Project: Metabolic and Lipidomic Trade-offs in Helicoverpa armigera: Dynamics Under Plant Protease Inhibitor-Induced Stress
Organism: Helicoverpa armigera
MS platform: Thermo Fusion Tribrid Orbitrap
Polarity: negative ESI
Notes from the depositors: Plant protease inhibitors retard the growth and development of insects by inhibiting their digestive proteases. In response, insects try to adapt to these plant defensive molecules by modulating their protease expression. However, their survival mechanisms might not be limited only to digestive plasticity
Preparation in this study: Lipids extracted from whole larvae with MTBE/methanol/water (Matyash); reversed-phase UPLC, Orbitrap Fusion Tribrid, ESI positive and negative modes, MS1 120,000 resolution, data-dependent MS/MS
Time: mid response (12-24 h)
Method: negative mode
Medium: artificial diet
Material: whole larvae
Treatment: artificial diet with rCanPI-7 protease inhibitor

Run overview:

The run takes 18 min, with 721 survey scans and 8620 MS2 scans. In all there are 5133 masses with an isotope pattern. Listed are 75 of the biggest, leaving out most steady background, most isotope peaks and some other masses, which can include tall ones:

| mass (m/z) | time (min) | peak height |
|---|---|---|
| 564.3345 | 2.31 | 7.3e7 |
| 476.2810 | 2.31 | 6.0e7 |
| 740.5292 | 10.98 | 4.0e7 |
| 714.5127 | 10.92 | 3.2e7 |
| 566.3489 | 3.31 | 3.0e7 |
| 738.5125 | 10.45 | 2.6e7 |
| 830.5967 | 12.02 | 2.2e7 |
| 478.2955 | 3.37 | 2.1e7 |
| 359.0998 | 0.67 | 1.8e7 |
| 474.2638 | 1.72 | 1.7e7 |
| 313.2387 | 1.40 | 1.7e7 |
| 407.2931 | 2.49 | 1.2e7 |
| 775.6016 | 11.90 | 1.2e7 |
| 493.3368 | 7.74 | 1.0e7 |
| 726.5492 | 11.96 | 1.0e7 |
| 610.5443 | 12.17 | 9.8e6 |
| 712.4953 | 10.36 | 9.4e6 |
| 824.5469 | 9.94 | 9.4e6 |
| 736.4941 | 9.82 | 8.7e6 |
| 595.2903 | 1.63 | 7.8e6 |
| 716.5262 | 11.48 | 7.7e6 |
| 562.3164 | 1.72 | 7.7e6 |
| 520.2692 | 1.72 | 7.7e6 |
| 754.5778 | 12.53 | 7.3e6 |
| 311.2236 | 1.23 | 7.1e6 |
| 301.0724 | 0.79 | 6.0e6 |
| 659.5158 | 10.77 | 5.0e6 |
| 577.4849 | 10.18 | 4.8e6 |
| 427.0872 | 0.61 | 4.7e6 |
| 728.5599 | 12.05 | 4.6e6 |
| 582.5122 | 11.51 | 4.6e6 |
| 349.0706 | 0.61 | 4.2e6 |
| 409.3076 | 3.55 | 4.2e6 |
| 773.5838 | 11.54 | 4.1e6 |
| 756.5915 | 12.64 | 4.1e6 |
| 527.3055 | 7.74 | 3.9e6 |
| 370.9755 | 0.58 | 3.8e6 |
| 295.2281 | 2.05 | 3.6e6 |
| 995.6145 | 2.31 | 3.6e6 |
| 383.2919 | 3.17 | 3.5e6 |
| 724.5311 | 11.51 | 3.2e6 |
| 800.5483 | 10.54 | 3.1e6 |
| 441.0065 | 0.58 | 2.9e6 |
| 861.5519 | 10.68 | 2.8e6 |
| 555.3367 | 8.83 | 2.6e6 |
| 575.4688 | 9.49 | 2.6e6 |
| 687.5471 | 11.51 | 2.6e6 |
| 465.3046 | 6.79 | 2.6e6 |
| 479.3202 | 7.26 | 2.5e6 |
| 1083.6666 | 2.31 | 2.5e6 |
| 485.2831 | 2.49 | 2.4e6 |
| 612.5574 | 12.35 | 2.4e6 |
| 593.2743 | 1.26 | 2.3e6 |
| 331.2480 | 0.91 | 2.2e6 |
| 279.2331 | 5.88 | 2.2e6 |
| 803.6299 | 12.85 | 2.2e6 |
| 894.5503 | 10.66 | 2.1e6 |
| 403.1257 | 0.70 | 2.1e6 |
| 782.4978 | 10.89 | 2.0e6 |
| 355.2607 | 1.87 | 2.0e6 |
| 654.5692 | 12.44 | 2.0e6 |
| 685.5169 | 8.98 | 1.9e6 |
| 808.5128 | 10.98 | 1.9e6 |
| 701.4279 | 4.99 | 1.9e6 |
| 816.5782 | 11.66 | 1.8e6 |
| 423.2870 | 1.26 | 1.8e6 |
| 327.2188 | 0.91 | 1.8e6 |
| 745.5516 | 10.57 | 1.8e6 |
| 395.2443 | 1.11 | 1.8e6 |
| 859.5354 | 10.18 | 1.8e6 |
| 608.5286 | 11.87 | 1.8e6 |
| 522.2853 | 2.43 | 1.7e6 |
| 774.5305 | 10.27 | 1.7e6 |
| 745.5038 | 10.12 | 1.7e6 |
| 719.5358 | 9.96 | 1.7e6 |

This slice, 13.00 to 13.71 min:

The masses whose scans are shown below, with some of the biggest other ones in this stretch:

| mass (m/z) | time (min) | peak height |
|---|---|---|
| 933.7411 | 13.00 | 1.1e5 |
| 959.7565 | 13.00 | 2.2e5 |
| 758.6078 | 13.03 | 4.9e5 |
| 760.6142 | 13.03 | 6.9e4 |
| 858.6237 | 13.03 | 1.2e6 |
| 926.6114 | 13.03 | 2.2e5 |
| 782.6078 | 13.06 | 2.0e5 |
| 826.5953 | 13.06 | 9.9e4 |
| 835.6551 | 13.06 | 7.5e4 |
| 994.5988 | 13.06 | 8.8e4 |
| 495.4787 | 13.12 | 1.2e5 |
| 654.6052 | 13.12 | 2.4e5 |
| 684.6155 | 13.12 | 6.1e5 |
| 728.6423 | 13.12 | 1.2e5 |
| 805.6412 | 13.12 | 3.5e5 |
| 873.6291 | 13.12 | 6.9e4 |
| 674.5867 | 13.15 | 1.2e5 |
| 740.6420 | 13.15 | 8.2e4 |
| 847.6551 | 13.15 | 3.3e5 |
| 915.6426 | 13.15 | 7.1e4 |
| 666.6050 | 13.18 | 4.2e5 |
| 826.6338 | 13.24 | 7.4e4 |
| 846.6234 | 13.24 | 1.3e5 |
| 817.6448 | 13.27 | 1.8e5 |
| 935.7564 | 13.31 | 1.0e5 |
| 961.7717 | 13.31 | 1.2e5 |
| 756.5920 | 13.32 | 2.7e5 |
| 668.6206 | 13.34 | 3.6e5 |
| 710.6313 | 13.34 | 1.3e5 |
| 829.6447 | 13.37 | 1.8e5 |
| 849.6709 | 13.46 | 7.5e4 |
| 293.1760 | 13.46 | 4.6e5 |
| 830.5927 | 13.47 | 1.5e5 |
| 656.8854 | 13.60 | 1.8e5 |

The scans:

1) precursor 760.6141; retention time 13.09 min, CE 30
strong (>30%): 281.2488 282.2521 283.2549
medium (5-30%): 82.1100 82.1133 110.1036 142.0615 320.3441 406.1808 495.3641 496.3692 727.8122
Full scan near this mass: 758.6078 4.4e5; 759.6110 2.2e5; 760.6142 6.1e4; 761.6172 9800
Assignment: The ion is C43H85NO7P-. What was isolated is the M+2 isotope of that ion.

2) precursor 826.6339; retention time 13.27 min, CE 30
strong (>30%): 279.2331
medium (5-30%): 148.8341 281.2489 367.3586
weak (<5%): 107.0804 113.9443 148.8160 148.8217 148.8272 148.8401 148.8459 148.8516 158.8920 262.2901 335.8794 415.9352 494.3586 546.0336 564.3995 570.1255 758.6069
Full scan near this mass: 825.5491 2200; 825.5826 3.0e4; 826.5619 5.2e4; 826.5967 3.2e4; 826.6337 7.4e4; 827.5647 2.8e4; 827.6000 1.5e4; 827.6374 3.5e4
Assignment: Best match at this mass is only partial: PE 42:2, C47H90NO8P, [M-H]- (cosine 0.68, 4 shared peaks). No confident formula. The spectrum may be mixed.

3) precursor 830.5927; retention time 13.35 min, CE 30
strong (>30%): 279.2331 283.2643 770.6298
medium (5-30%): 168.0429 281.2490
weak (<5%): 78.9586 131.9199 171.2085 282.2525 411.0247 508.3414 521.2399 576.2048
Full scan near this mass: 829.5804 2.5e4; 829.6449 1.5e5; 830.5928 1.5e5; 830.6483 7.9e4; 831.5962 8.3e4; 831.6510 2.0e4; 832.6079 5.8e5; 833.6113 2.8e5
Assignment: Ion C45H85NO10P-, likely [M+HCOO]- of C44H84NO8P; structure open. Estimated probability 0.98. Likely class: Glycerophospholipids.
Annotated peaks:
283.2643: C18H35O2-
281.2490: C18H33O2-
279.2331: C18H31O2-
168.0429: C4H11NO4P-

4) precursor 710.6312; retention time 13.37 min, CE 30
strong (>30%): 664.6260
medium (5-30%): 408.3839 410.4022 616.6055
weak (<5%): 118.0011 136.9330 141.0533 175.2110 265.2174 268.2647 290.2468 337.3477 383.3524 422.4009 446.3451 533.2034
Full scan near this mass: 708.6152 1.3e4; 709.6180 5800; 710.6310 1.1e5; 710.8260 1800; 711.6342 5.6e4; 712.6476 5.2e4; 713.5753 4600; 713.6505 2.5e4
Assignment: The ion is C43H84NO6-. Estimated probability 1.00.
Annotated peaks:
664.6260: C42H82NO4- (loss of CH2O2)
616.6055: C41H78NO2- (loss of C2H6O4)
422.4009: C27H52NO2-
410.4022: C26H52NO2-
408.3839: C26H50NO2-
383.3524: C24H47O3-
337.3477: C23H45O-
268.2647: C17H34NO-

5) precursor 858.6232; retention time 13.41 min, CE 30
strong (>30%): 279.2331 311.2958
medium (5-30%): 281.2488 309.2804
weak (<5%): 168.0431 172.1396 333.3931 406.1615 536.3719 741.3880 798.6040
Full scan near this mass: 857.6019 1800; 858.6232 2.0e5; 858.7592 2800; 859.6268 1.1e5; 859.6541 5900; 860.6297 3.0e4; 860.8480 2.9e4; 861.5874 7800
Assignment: [M+HCOO]- of PC 18:2_20:0, C46H88NO8P (rule-based lipid annotation). Double-bond positions are not determined.
Annotated peaks:
798.6040: C45H85NO8P- (loss of C2H4O2)
311.2958: C20H39O2-
309.2804: C20H37O2-
281.2488: C18H33O2-
279.2331: C18H31O2-

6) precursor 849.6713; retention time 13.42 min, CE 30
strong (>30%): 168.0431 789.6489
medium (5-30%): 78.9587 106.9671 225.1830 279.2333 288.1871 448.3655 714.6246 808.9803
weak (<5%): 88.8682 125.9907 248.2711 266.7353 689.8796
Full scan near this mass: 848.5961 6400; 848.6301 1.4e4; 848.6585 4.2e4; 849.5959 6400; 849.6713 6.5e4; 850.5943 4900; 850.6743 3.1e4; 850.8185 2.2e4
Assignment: Likely the lipid SM 40:0;O3 (C45H93N2O7P, [M+HCOO]-). Estimated probability 0.86.
Annotated peaks:
789.6489: C44H90N2O7P- (loss of C2H4O2)
448.3655: C24H50NO6-
279.2333: C18H31O2-
168.0431: C4H11NO4P-
78.9587: O3P-

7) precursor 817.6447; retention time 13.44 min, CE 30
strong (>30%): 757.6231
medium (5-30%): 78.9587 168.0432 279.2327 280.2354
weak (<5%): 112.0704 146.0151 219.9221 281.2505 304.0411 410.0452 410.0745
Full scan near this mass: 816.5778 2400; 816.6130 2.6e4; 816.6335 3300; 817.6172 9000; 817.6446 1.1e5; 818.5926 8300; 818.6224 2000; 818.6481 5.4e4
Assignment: Fragments are those of a sphingomyelin. Mass fits SM 39:1;O2, C44H89N2O6P, as [M+HCOO]-. Only the total of carbons and double bonds is known.
Annotated peaks:
757.6231: C43H86N2O6P- (loss of C2H4O2)
279.2327: C18H31O2-
168.0432: C4H11NO4P-
78.9587: O3P-

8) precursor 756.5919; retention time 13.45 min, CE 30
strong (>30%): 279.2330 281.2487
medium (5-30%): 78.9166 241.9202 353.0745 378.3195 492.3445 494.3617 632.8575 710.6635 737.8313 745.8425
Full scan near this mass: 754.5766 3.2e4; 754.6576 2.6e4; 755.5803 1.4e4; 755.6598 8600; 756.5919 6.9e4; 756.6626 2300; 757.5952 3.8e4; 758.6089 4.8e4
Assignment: Ion C43H83NO7P-, likely [M-H]- of C43H84NO7P; structure open. Estimated probability 0.97.
Annotated peaks:
494.3617: C25H53NO6P-
492.3445: C25H51NO6P-
281.2487: C18H33O2-
279.2330: C18H31O2-

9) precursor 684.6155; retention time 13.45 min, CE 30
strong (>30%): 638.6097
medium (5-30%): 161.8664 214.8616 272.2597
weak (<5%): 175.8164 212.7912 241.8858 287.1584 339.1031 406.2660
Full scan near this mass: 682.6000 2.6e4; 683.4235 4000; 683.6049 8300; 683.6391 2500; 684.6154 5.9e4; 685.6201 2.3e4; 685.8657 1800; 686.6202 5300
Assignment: The ion is C41H82NO6-. Estimated probability 0.93. Likely class: Sphingolipids.
Annotated peaks:
638.6097: C40H80NO4- (loss of CH2O2)
272.2597: C16H34NO2-

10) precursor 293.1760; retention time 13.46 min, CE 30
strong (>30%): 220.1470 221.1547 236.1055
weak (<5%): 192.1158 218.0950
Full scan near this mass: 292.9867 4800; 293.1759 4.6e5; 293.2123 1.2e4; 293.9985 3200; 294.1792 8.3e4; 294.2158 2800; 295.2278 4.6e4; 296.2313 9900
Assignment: The ion is best explained as C17H25O4-.
Annotated peaks:
236.1055: C13H16O4-•
221.1547: C14H21O2- (loss of C3H4O2)
220.1470: C14H20O2-•

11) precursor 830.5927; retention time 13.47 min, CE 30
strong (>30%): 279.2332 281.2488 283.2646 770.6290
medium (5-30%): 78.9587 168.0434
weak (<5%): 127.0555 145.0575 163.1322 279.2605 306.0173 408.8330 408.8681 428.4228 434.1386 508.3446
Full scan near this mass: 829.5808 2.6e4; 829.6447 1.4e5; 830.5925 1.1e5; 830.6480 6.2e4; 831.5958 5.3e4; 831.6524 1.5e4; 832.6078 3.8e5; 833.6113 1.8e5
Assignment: Ion C45H85NO10P-, likely [M+HCOO]- of C44H84NO8P; structure open. Estimated probability 0.97.
Annotated peaks:
283.2646: C18H35O2-
281.2488: C18H33O2-
279.2332: C18H31O2-
168.0434: C4H11NO4P-
78.9587: O3P-

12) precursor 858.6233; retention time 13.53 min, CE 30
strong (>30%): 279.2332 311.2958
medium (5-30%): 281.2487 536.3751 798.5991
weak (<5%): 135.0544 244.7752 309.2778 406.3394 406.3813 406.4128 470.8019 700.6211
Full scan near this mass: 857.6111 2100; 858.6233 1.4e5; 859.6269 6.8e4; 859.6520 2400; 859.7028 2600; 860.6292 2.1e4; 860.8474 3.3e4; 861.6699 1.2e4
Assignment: Level 3: PC 18:2_20:0 | C46H88NO8P | [M+HCOO]-.
Annotated peaks:
798.5991: C45H85NO8P- (loss of C2H4O2)
311.2958: C20H39O2-
281.2487: C18H33O2-
279.2332: C18H31O2-

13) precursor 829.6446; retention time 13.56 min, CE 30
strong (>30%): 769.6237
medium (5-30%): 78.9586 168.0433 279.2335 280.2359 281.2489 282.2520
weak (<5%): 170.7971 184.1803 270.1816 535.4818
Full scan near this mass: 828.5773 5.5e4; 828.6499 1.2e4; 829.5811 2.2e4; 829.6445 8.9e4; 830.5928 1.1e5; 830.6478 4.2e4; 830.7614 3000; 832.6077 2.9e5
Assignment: Fragments are those of a sphingomyelin. Mass fits SM 40:2;O2, C45H89N2O6P, as [M+HCOO]-.
Annotated peaks:
769.6237: C44H86N2O6P- (loss of C2H4O2)
281.2489: C18H33O2-
279.2335: C18H31O2-
168.0433: C4H11NO4P-
78.9586: O3P-

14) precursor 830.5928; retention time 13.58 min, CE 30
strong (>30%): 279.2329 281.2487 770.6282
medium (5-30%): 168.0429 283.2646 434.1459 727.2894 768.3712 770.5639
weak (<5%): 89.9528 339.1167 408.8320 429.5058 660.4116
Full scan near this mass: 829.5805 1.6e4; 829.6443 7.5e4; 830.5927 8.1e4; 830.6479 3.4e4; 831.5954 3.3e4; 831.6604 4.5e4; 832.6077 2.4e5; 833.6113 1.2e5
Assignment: Ion C45H85NO10P-, likely [M+HCOO]- of C44H84NO8P; structure open. Estimated probability 0.96.
Annotated peaks:
283.2646: C18H35O2-
281.2487: C18H33O2-
279.2329: C18H31O2-
168.0429: C4H11NO4P-

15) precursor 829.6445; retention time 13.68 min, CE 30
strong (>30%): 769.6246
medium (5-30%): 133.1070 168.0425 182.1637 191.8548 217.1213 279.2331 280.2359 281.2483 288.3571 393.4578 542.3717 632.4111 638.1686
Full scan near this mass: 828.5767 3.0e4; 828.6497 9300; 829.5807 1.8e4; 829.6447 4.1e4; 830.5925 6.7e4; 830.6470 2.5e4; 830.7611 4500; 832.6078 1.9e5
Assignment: sphingomyelin; SM 40:2;O2; C45H89N2O6P; [M+HCOO]-.
Annotated peaks:
769.6246: C44H86N2O6P- (loss of C2H4O2)
281.2483: C18H33O2-
279.2331: C18H31O2-
168.0425: C4H11NO4P-

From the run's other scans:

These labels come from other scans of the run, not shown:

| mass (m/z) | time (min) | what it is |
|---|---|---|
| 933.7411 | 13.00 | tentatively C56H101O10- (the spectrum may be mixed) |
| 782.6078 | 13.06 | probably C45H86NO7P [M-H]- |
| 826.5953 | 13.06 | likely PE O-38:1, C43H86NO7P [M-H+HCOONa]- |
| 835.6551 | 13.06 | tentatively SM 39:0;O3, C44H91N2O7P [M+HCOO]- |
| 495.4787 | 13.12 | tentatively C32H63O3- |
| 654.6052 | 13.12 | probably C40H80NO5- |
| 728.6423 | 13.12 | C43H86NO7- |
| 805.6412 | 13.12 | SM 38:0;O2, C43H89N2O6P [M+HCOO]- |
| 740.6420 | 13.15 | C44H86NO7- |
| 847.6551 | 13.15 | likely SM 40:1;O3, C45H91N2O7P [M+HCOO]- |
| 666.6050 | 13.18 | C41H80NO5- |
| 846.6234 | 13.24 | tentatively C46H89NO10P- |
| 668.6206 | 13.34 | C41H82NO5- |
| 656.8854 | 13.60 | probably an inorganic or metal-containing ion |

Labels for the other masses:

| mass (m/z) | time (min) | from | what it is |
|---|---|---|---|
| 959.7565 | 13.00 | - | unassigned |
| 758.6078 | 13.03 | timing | probably [M-H]- of the molecule that gives 826.5953 (likely PE O-38:1) |
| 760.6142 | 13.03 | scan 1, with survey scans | probably an isotope peak of 758.6078 |
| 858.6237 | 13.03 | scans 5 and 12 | PC 18:2_20:0, C46H88NO8P [M+HCOO]- |
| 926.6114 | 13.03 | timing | probably [M+HCOO+HCOONa]- of the molecule that gives 858.6237 (PC 18:2_20:0) |
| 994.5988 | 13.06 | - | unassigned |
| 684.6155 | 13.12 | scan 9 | C41H82NO6- |
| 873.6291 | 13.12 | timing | probably [M+HCOO+HCOONa]- of the molecule that gives 805.6412 (SM 38:0;O2) |
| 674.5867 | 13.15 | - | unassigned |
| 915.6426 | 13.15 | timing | probably [M+HCOO+HCOONa]- of the molecule that gives 847.6551 (likely SM 40:1;O3) |
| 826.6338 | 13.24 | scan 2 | unassigned |
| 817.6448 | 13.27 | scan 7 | SM 39:1;O2, C44H89N2O6P [M+HCOO]- |
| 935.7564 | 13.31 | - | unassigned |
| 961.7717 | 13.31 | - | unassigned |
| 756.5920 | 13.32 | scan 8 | probably C43H84NO7P [M-H]- |
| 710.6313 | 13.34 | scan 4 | C43H84NO6- |
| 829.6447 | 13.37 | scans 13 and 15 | SM 40:2;O2, C45H89N2O6P [M+HCOO]- |
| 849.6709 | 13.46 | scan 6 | likely SM 40:0;O3, C45H93N2O7P [M+HCOO]- |
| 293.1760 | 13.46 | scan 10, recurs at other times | C17H25O4- (perhaps background, or a peak's tail) |
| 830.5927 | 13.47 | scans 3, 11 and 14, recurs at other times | probably C44H84NO8P [M+HCOO]- (perhaps background, or a peak's tail) |

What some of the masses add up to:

- At 13.03 min, 2 masses probably come from one molecule, PC 18:2_20:0 (C46H88NO8P): 858.6237 [M+HCOO]- and 926.6114 [M+HCOO+HCOONa]-.
- At 13.06 min, 2 masses probably come from one molecule, likely PE O-38:1 (C43H86NO7P): 826.5953 [M-H+HCOONa]- and 758.6078 [M-H]-.
- At 13.12 min, 2 masses probably come from one molecule, SM 38:0;O2 (C43H89N2O6P): 805.6412 [M+HCOO]- and 873.6291 [M+HCOO+HCOONa]-.
- At 13.15 min, 2 masses probably come from one molecule, likely SM 40:1;O3 (C45H91N2O7P): 847.6551 [M+HCOO]- and 915.6426 [M+HCOO+HCOONa]-.